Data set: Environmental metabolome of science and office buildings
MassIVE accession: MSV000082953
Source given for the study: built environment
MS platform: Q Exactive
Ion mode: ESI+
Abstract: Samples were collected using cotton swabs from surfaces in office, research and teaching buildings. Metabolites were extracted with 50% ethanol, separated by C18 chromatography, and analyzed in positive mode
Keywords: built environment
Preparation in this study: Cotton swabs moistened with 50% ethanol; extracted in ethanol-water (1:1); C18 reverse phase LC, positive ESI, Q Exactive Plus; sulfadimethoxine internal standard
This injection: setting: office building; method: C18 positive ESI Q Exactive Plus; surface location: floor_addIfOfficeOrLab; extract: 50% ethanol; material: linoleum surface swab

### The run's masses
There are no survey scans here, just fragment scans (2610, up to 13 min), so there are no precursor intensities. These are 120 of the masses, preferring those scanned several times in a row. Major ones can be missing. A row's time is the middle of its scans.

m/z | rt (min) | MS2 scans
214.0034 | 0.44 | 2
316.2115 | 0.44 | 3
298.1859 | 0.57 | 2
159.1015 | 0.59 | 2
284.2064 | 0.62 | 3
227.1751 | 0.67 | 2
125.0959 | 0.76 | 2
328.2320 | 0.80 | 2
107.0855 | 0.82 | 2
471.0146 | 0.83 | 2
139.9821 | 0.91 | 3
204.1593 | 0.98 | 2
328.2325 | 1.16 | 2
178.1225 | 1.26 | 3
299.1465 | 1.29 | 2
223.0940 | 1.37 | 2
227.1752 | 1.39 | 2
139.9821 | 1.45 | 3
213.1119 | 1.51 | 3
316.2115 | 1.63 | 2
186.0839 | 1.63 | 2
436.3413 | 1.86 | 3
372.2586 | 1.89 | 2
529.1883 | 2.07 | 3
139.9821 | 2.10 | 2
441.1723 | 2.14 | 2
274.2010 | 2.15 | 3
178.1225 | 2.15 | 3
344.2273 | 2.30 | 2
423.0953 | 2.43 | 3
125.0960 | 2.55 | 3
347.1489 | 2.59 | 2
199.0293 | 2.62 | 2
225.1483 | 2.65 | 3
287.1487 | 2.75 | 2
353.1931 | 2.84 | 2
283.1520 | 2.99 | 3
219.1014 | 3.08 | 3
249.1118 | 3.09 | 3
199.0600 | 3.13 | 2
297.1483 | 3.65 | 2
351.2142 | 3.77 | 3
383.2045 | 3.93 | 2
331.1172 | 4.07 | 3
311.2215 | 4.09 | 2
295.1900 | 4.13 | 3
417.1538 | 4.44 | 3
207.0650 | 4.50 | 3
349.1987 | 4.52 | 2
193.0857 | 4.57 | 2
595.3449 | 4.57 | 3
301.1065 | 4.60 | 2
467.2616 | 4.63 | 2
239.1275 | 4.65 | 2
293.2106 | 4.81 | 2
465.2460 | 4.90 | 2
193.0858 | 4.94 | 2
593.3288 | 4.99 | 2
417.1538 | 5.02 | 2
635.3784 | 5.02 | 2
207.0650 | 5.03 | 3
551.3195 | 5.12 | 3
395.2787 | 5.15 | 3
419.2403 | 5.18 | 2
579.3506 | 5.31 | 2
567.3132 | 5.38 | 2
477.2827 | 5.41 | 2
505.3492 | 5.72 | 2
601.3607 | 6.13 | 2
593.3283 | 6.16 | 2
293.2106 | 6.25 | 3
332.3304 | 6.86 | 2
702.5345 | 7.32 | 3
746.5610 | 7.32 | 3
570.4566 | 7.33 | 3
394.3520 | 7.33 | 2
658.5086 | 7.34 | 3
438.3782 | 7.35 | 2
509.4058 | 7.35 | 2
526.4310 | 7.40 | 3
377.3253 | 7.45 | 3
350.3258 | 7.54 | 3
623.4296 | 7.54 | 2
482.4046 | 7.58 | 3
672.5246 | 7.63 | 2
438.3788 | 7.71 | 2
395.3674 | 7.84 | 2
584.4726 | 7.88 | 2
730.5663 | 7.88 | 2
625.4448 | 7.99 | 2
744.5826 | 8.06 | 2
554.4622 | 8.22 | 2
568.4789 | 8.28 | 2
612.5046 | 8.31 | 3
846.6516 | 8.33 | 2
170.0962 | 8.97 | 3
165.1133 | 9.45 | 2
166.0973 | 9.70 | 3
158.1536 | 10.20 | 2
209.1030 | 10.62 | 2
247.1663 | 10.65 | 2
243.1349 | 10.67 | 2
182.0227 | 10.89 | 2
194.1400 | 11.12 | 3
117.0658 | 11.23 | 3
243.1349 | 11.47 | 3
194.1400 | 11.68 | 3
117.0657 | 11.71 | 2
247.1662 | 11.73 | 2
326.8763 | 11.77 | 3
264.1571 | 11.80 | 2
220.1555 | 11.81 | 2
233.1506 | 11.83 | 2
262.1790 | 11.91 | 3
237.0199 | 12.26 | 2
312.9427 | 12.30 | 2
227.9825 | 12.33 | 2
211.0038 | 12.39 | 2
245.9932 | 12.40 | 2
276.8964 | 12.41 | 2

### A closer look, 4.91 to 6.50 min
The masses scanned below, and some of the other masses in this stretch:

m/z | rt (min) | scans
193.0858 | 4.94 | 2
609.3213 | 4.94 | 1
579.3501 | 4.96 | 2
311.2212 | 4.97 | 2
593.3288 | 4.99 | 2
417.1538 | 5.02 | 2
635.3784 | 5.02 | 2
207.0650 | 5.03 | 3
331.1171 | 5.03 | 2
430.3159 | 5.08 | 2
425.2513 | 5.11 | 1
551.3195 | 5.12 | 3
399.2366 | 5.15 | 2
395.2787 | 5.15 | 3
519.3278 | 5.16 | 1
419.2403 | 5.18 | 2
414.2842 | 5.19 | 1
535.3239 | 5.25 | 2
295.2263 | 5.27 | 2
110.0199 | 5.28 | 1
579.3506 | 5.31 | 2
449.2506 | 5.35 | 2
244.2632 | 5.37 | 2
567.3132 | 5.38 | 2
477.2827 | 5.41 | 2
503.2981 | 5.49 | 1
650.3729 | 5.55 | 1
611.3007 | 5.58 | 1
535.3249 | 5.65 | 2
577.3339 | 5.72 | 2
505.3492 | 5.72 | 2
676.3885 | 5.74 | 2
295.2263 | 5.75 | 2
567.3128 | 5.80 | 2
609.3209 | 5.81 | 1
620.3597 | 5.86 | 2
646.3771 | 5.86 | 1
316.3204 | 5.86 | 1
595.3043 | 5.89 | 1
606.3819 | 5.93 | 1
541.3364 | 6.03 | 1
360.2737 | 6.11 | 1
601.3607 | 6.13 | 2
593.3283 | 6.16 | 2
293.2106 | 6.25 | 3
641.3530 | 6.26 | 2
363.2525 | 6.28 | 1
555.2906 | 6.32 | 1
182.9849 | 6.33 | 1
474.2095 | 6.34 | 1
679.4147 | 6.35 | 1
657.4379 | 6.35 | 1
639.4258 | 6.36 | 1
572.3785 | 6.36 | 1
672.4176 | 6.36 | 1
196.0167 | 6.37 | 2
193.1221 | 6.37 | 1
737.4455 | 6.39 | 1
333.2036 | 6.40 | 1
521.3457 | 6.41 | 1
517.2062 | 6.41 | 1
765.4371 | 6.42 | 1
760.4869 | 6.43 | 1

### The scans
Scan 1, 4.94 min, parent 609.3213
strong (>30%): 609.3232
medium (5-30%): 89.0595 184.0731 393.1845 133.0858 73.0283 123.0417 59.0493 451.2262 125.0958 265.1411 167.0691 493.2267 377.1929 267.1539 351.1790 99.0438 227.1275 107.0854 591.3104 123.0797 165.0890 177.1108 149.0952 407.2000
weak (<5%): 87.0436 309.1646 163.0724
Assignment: Precursor loses H2O to 591.3104. Small ions: 133.0858 C6H13O3+, 125.0958 C8H13O+, 107.0854 C8H11+, 99.0438 C5H7O2+, 89.0595 C4H9O2+, 87.0436 C4H7O2+, 73.0283 C3H5O2+, 59.0493 C3H7O+. Possible markers: 133.0858 (polyethylene glycol unit), 89.0595 (polyethylene glycol unit). No confident formula. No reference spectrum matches.

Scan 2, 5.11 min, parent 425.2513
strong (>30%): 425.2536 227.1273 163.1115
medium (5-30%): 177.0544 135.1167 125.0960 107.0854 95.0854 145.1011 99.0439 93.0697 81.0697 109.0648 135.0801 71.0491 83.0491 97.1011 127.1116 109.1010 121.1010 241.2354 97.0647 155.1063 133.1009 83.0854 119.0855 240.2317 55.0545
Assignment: Ion C23H37O7+, likely [M+H]+ of C23H36O7; structure open.
Peak assignments: m/z 425.2536 C23H37O7+ (precursor) | m/z 227.1273 C12H19O4+ | m/z 177.0544 C10H9O3+ | m/z 163.1115 C11H15O+ | m/z 155.1063 C9H15O2+ | m/z 145.1011 C11H13+ | m/z 135.1167 C10H15+ | m/z 135.0801 C9H11O+ | m/z 133.1009 C10H13+ | m/z 127.1116 C8H15O+ | m/z 125.0960 C8H13O+ | m/z 121.1010 C9H13+ | m/z 119.0855 C9H11+ | m/z 109.1010 C8H13+ | m/z 109.0648 C7H9O+ | m/z 107.0854 C8H11+ | m/z 99.0439 C5H7O2+ | m/z 97.1011 C7H13+ | m/z 97.0647 C6H9O+ | m/z 95.0854 C7H11+ | m/z 93.0697 C7H9+ | m/z 83.0854 C6H11+ | m/z 83.0491 C5H7O+ | m/z 81.0697 C6H9+ | m/z 71.0491 C4H7O+ | m/z 55.0545 C4H7+

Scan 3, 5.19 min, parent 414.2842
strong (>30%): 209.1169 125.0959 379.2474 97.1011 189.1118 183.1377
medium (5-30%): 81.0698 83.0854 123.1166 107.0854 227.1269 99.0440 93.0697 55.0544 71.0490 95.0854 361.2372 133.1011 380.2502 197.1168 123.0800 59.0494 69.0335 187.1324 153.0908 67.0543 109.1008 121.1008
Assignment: Ion C22H40NO6+, likely [M+NH4]+ of C22H36O6; structure open.
Peak assignments: m/z 379.2474 C22H35O5+ (H2O + NH3 lost) | m/z 361.2372 C22H33O4+ (2 H2O + NH3 lost) | m/z 227.1269 C12H19O4+ | m/z 209.1169 C12H17O3+ | m/z 197.1168 C11H17O3+ | m/z 189.1118 C9H17O4+ | m/z 187.1324 C10H19O3+ | m/z 183.1377 C11H19O2+ | m/z 153.0908 C9H13O2+ | m/z 133.1011 C10H13+ | m/z 125.0959 C8H13O+ | m/z 123.1166 C9H15+ | m/z 123.0800 C8H11O+ | m/z 121.1008 C9H13+ | m/z 109.1008 C8H13+ | m/z 107.0854 C8H11+ | m/z 99.0440 C5H7O2+ | m/z 97.1011 C7H13+ | m/z 95.0854 C7H11+ | m/z 93.0697 C7H9+ | m/z 83.0854 C6H11+ | m/z 81.0698 C6H9+ | m/z 71.0490 C4H7O+ | m/z 69.0335 C4H5O+ | m/z 67.0543 C5H7+ | m/z 59.0494 C3H7O+ | m/z 55.0544 C4H7+

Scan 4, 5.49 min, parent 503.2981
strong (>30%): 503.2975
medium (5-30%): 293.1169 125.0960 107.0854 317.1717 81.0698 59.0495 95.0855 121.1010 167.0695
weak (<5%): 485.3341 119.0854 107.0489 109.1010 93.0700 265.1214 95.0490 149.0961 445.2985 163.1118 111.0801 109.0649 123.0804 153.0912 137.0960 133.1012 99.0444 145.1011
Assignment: Best ion formula, uncertain: C22H48O10P+. This spectrum alone may not be enough to confirm it.
Peak assignments: m/z 503.2975 C22H48O10P+ (precursor) | m/z 317.1717 C12H30O7P+ | m/z 167.0695 C9H11O3+ | m/z 163.1118 C11H15O+ | m/z 153.0912 C9H13O2+ | m/z 149.0961 C10H13O+ | m/z 145.1011 C11H13+ | m/z 137.0960 C9H13O+ | m/z 133.1012 C10H13+ | m/z 125.0960 C8H13O+ | m/z 123.0804 C8H11O+ | m/z 121.1010 C9H13+ | m/z 119.0854 C9H11+ | m/z 111.0801 C7H11O+ | m/z 109.1010 C8H13+ | m/z 109.0649 C7H9O+ | m/z 107.0854 C8H11+ | m/z 107.0489 C7H7O+ | m/z 99.0444 C5H7O2+ | m/z 95.0855 C7H11+ | m/z 95.0490 C6H7O+ | m/z 93.0700 C7H9+ | m/z 81.0698 C6H9+ | m/z 59.0495 C3H7O+
Chance of each structure for C22H47O10P [M+H]+: CCCCOCCOCCOP(=O)(OCCOCCOCCC)OCCOCCOCCC (in silico), p=0.12 | something else, p=0.88

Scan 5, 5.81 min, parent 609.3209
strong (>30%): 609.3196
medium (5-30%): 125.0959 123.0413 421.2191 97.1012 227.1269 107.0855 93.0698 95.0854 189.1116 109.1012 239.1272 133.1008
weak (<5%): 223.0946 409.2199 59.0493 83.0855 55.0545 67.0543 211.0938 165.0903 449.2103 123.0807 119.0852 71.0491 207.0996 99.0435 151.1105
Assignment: Small ions: 133.1008 C10H13+, 125.0959 C8H13O+, 123.0807 C8H11O+, 119.0852 C9H11+, 109.1012 C8H13+, 107.0855 C8H11+, 97.1012 C7H13+, 95.0854 C7H11+, 93.0698 C7H9+, 83.0855 C6H11+, 71.0491 C4H7O+, 67.0543 C5H7+, 59.0493 C3H7O+, 55.0545 C4H7+. No confident formula. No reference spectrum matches.

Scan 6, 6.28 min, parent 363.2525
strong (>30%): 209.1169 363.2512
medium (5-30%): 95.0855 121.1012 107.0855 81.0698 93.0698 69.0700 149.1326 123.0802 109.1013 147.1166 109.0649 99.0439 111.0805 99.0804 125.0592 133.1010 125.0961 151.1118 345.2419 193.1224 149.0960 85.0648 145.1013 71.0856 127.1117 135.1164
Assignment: Composition C22H35O4+; not identified further.
Peak assignments: m/z 363.2512 C22H35O4+ (precursor) | m/z 345.2419 C22H33O3+ (H2O lost) | m/z 209.1169 C12H17O3+ | m/z 193.1224 C12H17O2+ | m/z 151.1118 C10H15O+ | m/z 149.1326 C11H17+ | m/z 149.0960 C10H13O+ | m/z 147.1166 C11H15+ | m/z 145.1013 C11H13+ | m/z 135.1164 C10H15+ | m/z 133.1010 C10H13+ | m/z 127.1117 C8H15O+ | m/z 125.0961 C8H13O+ | m/z 125.0592 C7H9O2+ | m/z 123.0802 C8H11O+ | m/z 121.1012 C9H13+ | m/z 111.0805 C7H11O+ | m/z 109.1013 C8H13+ | m/z 109.0649 C7H9O+ | m/z 107.0855 C8H11+ | m/z 99.0804 C6H11O+ | m/z 99.0439 C5H7O2+ | m/z 95.0855 C7H11+ | m/z 93.0698 C7H9+ | m/z 85.0648 C5H9O+ | m/z 81.0698 C6H9+ | m/z 71.0856 C5H11+ | m/z 69.0700 C5H9+

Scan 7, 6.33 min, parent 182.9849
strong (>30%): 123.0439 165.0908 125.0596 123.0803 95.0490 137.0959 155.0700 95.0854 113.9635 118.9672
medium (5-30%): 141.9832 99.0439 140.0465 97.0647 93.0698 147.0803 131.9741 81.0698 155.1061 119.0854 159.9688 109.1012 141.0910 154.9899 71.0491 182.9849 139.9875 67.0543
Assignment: Reads as inorganic or metal-containing ion. This scan alone may not settle the call.

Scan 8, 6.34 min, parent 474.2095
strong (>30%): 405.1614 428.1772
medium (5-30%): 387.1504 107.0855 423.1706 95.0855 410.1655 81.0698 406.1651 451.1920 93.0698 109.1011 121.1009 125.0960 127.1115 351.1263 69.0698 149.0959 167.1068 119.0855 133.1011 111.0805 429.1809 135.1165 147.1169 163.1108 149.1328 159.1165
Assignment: Best ion formula, uncertain: C24H29N5NaO4+. This spectrum alone may not be enough to confirm it. Some main peaks are unassigned, so the spectrum may be mixed.

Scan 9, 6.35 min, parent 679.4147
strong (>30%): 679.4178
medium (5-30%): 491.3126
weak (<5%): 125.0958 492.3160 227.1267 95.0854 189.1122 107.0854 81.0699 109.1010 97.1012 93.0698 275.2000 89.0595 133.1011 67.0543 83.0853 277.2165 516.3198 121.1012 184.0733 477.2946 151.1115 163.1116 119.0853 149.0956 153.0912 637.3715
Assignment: Small ions: 163.1116 C11H15O+, 153.0912 C9H13O2+, 151.1115 C10H15O+, 149.0956 C10H13O+, 133.1011 C10H13+, 125.0958 C8H13O+, 121.1012 C9H13+, 119.0853 C9H11+, 109.1010 C8H13+, 107.0854 C8H11+, 97.1012 C7H13+, 95.0854 C7H11+, 93.0698 C7H9+, 89.0595 C4H9O2+, 83.0853 C6H11+, 81.0699 C6H9+, 67.0543 C5H7+. Candidate ion formulas, none certain: C36H59N2O10+, score 0.10. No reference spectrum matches.

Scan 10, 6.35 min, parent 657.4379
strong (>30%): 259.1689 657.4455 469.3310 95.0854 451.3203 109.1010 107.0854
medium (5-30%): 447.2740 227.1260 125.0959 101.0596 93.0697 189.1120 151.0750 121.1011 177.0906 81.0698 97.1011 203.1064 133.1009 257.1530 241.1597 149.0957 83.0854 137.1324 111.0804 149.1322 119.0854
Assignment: Small ions: 149.1322 C11H17+, 149.0957 C10H13O+, 137.1324 C10H17+, 133.1009 C10H13+, 125.0959 C8H13O+, 121.1011 C9H13+, 119.0854 C9H11+, 111.0804 C7H11O+, 109.1010 C8H13+, 107.0854 C8H11+, 101.0596 C5H9O2+, 97.1011 C7H13+, 95.0854 C7H11+, 93.0697 C7H9+, 83.0854 C6H11+, 81.0698 C6H9+. Candidate ion formulas, none certain: C39H61O8+, score 0.12. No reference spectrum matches.

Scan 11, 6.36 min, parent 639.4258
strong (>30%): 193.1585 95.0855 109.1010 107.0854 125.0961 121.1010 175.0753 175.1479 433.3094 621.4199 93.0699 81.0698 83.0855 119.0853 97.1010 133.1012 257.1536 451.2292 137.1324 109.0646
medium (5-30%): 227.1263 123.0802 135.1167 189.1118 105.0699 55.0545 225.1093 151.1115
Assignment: Candidate ion formulas, none certain: C39H59O7+, score 0.56. Top candidate: [M+H]+ of C39H58O7. Under C39H59O7+: fragment formulas: 433.3094 C30H41O2+, 257.1536 C17H21O2+, 193.1585 C13H21O+, 189.1118 C9H17O4+, 175.1479 C13H19+, 175.0753 C11H11O2+, 151.1115 C10H15O+, 137.1324 C10H17+, 135.1167 C10H15+, 133.1012 C10H13+, 125.0961 C8H13O+, 123.0802 C8H11O+, 121.1010 C9H13+, 119.0853 C9H11+, 109.1010 C8H13+, 109.0646 C7H9O+, 107.0854 C8H11+, 105.0699 C8H9+, 97.1010 C7H13+, 95.0855 C7H11+, 93.0699 C7H9+, 83.0855 C6H11+, 81.0698 C6H9+, 55.0545 C4H7+. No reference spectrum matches. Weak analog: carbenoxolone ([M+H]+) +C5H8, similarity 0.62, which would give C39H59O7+.

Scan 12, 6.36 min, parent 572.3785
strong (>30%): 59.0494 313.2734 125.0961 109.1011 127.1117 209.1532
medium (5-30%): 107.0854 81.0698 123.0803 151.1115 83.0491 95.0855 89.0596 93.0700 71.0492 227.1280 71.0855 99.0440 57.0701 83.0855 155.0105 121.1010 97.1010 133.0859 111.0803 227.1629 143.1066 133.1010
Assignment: Best ion formula, uncertain: C30H54NO9+. Another ion of the same compound would help confirm this.
Peak assignments: m/z 313.2734 C19H37O3+ | m/z 227.1629 C13H23O3+ | m/z 227.1280 C12H19O4+ | m/z 209.1532 C13H21O2+ | m/z 151.1115 C10H15O+ | m/z 143.1066 C8H15O2+ | m/z 133.1010 C10H13+ | m/z 133.0859 C6H13O3+ | m/z 127.1117 C8H15O+ | m/z 125.0961 C8H13O+ | m/z 123.0803 C8H11O+ | m/z 121.1010 C9H13+ | m/z 111.0803 C7H11O+ | m/z 109.1011 C8H13+ | m/z 107.0854 C8H11+ | m/z 99.0440 C5H7O2+ | m/z 97.1010 C7H13+ | m/z 95.0855 C7H11+ | m/z 93.0700 C7H9+ | m/z 89.0596 C4H9O2+ | m/z 83.0855 C6H11+ | m/z 83.0491 C5H7O+ | m/z 81.0698 C6H9+ | m/z 71.0855 C5H11+ | m/z 71.0492 C4H7O+ | m/z 59.0494 C3H7O+ | m/z 57.0701 C4H9+

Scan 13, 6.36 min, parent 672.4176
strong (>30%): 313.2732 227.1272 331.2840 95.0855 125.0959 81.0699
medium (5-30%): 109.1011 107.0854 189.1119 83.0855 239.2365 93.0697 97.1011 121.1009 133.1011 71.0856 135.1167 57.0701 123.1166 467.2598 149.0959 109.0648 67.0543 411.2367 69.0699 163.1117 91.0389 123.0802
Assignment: Best ion formula, uncertain: C31H62NO14+.
Peak assignments: m/z 331.2840 C19H39O4+ | m/z 313.2732 C19H37O3+ | m/z 239.2365 C16H31O+ | m/z 227.1272 C12H19O4+ | m/z 189.1119 C9H17O4+ | m/z 163.1117 C11H15O+ | m/z 149.0959 C10H13O+ | m/z 135.1167 C10H15+ | m/z 133.1011 C10H13+ | m/z 125.0959 C8H13O+ | m/z 123.1166 C9H15+ | m/z 123.0802 C8H11O+ | m/z 121.1009 C9H13+ | m/z 109.1011 C8H13+ | m/z 109.0648 C7H9O+ | m/z 107.0854 C8H11+ | m/z 97.1011 C7H13+ | m/z 95.0855 C7H11+ | m/z 93.0697 C7H9+ | m/z 91.0389 C3H7O3+ | m/z 83.0855 C6H11+ | m/z 81.0699 C6H9+ | m/z 71.0856 C5H11+ | m/z 69.0699 C5H9+ | m/z 67.0543 C5H7+ | m/z 57.0701 C4H9+

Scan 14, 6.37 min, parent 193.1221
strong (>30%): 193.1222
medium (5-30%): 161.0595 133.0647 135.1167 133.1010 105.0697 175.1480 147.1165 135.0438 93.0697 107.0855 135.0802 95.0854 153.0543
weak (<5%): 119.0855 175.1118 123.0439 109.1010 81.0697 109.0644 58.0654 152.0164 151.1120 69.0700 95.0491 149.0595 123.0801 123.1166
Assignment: Composition C12H17O2+; not identified further.
Peak assignments: m/z 193.1222 C12H17O2+ (precursor) | m/z 175.1118 C12H15O+ (H2O lost) | m/z 151.1120 C10H15O+ (C2H2O lost) | m/z 149.0595 C9H9O2+ (C3H8 lost) | m/z 147.1165 C11H15+ (CH2O2 lost) | m/z 135.1167 C10H15+ (C2H2O2 lost) | m/z 135.0802 C9H11O+ (C3H6O lost) | m/z 135.0438 C8H7O2+ (C4H10 lost) | m/z 133.1010 C10H13+ (C2H4O2 lost) | m/z 133.0647 C9H9O+ (C3H8O lost) | m/z 123.1166 C9H15+ (C3H2O2 lost) | m/z 123.0801 C8H11O+ (C4H6O lost) | m/z 123.0439 C7H7O2+ (C5H10 lost) | m/z 119.0855 C9H11+ (C3H6O2 lost) | m/z 109.1010 C8H13+ (C4H4O2 lost) | m/z 109.0644 C7H9O+ (C5H8O lost) | m/z 107.0855 C8H11+ (C4H6O2 lost) | m/z 105.0697 C8H9+ (C4H8O2 lost) | m/z 95.0854 C7H11+ (C5H6O2 lost) | m/z 95.0491 C6H7O+ (C6H10O lost) | m/z 93.0697 C7H9+ | m/z 81.0697 C6H9+ | m/z 69.0700 C5H9+

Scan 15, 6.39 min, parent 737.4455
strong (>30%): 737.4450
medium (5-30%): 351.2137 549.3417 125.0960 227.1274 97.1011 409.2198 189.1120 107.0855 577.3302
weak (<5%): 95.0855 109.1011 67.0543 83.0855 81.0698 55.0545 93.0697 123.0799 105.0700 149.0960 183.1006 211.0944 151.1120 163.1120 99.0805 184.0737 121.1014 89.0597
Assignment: Small ions: 163.1120 C11H15O+, 151.1120 C10H15O+, 149.0960 C10H13O+, 125.0960 C8H13O+, 123.0799 C8H11O+, 121.1014 C9H13+, 109.1011 C8H13+, 107.0855 C8H11+, 105.0700 C8H9+, 99.0805 C6H11O+, 97.1011 C7H13+, 95.0855 C7H11+, 93.0697 C7H9+, 89.0597 C4H9O2+, 83.0855 C6H11+, 81.0698 C6H9+, 67.0543 C5H7+, 55.0545 C4H7+. Possible markers: 89.0597 (polyethylene glycol unit). No confident formula. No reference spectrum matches.

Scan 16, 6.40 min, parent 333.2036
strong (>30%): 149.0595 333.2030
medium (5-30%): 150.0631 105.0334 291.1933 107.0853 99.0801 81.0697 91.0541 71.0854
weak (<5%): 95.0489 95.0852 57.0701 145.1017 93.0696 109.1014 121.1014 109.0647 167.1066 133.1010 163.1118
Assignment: Best ion formula, uncertain: C18H30NaO4+. Another ion of the same compound would help confirm this.
Peak assignments: m/z 333.2030 C18H30NaO4+ (precursor) | m/z 291.1933 C16H28NaO3+ (C2H2O lost) | m/z 149.0595 C9H9O2+ | m/z 107.0853 C8H11+ | m/z 105.0334 C7H5O+ | m/z 99.0801 C6H11O+ | m/z 95.0852 C7H11+ | m/z 95.0489 C6H7O+ | m/z 91.0541 C7H7+ | m/z 81.0697 C6H9+ | m/z 71.0854 C5H11+

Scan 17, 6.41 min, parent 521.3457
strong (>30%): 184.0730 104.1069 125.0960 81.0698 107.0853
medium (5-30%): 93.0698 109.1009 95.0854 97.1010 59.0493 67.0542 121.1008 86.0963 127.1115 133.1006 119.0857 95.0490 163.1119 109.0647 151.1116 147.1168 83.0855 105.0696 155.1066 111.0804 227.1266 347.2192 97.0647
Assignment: Small ions: 163.1119 C11H15O+, 155.1066 C9H15O2+, 151.1116 C10H15O+, 147.1168 C11H15+, 133.1006 C10H13+, 127.1115 C8H15O+, 125.0960 C8H13O+, 121.1008 C9H13+, 119.0857 C9H11+, 111.0804 C7H11O+, 109.1009 C8H13+, 109.0647 C7H9O+, 107.0853 C8H11+, 105.0696 C8H9+, 104.1069 C5H14NO+, 97.1010 C7H13+, 97.0647 C6H9O+, 95.0854 C7H11+, 95.0490 C6H7O+, 93.0698 C7H9+, 86.0963 C5H12N+, 83.0855 C6H11+, 81.0698 C6H9+, 67.0542 C5H7+, 59.0493 C3H7O+. Possible markers: 104.1069 (choline). No confident formula. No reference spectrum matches.

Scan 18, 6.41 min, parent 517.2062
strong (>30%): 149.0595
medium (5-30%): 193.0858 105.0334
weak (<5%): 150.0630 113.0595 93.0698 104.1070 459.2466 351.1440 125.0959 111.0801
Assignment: Best ion formula, uncertain: C27H33O10+. Class: Benzene and substituted derivatives.
Peak assignments: m/z 193.0858 C11H13O3+ | m/z 149.0595 C9H9O2+ | m/z 113.0595 C6H9O2+ | m/z 105.0334 C7H5O+
Chance of each structure for C27H32O10 [M+H]+: O=C(CCCC(=O)OCCOCCOC(=O)c1ccccc1)OCCOCCOC(=O)c1ccccc1 (in silico), p=0.15 | CC(C)(C(=O)OCCOCCOC(=O)c1ccccc1)C(=O)OCCOCCOC(=O)c1ccccc1 (in silico), p=0.03 | something else, p=0.82

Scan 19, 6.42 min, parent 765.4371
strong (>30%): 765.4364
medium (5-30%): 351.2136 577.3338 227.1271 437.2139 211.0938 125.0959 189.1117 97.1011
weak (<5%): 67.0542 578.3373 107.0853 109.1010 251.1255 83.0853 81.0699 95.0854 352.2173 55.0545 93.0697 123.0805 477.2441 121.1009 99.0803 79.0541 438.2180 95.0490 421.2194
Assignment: Ion C39H66NaO13+, likely [M+Na]+ of C39H66O13; structure open.
Peak assignments: m/z 765.4364 C39H66NaO13+ (precursor) | m/z 577.3338 C30H50NaO9+ | m/z 477.2441 C24H38NaO8+ | m/z 437.2139 C21H34NaO8+ | m/z 421.2194 C21H34NaO7+ | m/z 351.2136 C18H32NaO5+ | m/z 251.1255 C12H20NaO4+ | m/z 227.1271 C12H19O4+ | m/z 211.0938 C9H16NaO4+ | m/z 189.1117 C9H17O4+ | m/z 125.0959 C8H13O+ | m/z 123.0805 C8H11O+ | m/z 121.1009 C9H13+ | m/z 109.1010 C8H13+ | m/z 107.0853 C8H11+ | m/z 99.0803 C6H11O+ | m/z 97.1011 C7H13+ | m/z 95.0854 C7H11+ | m/z 95.0490 C6H7O+ | m/z 93.0697 C7H9+ | m/z 83.0853 C6H11+ | m/z 81.0699 C6H9+ | m/z 79.0541 C6H7+ | m/z 67.0542 C5H7+ | m/z 55.0545 C4H7+

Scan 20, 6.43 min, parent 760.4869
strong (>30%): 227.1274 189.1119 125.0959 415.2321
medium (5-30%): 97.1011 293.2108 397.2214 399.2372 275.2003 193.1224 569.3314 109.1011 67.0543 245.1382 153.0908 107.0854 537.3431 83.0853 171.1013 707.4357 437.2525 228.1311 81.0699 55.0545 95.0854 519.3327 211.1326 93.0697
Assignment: Ion C39H70NO13+, likely [M+NH4]+ of C39H66O13; structure open.
Peak assignments: m/z 707.4357 C39H63O11+ (2 H2O + NH3 lost) | m/z 569.3314 C30H49O10+ | m/z 537.3431 C30H49O8+ | m/z 437.2525 C24H37O7+ | m/z 415.2321 C21H35O8+ | m/z 399.2372 C21H35O7+ | m/z 397.2214 C21H33O7+ | m/z 293.2108 C18H29O3+ | m/z 275.2003 C18H27O2+ | m/z 245.1382 C12H21O5+ | m/z 227.1274 C12H19O4+ | m/z 211.1326 C12H19O3+ | m/z 193.1224 C12H17O2+ | m/z 189.1119 C9H17O4+ | m/z 171.1013 C9H15O3+ | m/z 153.0908 C9H13O2+ | m/z 125.0959 C8H13O+ | m/z 109.1011 C8H13+ | m/z 107.0854 C8H11+ | m/z 97.1011 C7H13+ | m/z 95.0854 C7H11+ | m/z 93.0697 C7H9+ | m/z 83.0853 C6H11+ | m/z 81.0699 C6H9+ | m/z 67.0543 C5H7+ | m/z 55.0545 C4H7+

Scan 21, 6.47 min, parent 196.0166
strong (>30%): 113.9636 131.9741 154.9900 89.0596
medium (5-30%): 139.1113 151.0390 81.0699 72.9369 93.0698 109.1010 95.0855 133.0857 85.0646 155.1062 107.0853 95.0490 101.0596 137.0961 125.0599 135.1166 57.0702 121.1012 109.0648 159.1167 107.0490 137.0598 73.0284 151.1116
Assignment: Reads as iron adduct ion (FeC6H10N3O+).

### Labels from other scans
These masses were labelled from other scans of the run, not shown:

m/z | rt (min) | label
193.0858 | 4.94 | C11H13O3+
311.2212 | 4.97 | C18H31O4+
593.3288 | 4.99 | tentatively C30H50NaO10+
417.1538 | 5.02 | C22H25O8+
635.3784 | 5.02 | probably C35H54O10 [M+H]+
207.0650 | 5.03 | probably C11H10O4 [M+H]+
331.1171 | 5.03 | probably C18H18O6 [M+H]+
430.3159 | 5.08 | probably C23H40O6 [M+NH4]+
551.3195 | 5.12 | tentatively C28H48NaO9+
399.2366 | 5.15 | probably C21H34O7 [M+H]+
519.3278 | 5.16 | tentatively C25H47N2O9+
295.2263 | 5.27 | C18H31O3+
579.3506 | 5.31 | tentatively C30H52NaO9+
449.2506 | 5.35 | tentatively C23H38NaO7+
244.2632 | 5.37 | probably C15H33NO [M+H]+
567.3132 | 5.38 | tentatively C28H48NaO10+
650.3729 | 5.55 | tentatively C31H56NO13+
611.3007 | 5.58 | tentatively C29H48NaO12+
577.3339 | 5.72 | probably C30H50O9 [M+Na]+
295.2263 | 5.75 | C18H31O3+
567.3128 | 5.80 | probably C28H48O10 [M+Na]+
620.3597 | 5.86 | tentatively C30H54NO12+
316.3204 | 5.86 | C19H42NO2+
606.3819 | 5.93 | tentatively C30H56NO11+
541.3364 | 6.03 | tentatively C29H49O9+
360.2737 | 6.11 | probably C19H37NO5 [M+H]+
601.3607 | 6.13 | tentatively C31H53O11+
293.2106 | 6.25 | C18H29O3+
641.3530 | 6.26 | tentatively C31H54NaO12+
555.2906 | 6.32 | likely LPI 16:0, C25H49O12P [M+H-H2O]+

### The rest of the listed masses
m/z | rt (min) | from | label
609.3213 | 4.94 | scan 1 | not assigned
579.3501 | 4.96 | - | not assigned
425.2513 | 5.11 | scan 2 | probably C23H36O7 [M+H]+
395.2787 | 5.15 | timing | probably [M+H-H2O]+ of the molecule that gives 430.3159 (C23H40O6)
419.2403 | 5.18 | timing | probably [M+Na]+ of the molecule that gives 414.2842 (C22H36O6)
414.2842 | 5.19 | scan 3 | probably C22H36O6 [M+NH4]+
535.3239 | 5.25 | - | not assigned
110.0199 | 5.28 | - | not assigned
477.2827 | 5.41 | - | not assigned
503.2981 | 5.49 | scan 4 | tentatively C22H48O10P+
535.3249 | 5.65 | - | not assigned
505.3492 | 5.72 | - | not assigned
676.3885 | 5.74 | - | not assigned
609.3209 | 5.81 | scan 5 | not assigned
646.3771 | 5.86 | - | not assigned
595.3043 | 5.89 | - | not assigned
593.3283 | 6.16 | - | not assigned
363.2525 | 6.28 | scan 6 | C22H35O4+
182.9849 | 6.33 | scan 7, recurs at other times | probably an inorganic or metal-containing ion (perhaps background, or a peak's tail)
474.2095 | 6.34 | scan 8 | tentatively C24H29N5NaO4+ (the spectrum may be mixed)
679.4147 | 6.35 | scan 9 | not assigned
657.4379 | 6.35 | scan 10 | not assigned
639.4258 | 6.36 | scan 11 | not assigned
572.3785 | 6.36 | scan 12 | tentatively C30H54NO9+
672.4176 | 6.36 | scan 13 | tentatively C31H62NO14+
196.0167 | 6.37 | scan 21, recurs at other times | probably an iron adduct ion (perhaps background, or a peak's tail)
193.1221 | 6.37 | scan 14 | C12H17O2+
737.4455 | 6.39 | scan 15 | not assigned
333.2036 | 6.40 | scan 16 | tentatively C18H30NaO4+
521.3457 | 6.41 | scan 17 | not assigned
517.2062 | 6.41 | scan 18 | tentatively C27H33O10+
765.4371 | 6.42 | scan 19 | probably C39H66O13 [M+Na]+
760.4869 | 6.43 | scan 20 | probably C39H66O13 [M+NH4]+

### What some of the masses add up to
- At 5.08 min, 2 masses probably come from one molecule, C23H40O6: 430.3159 [M+NH4]+ and 395.2787 [M+H-H2O]+.
- At 5.19 min, 2 masses probably come from one molecule, C22H36O6: 414.2842 [M+NH4]+ and 419.2403 [M+Na]+.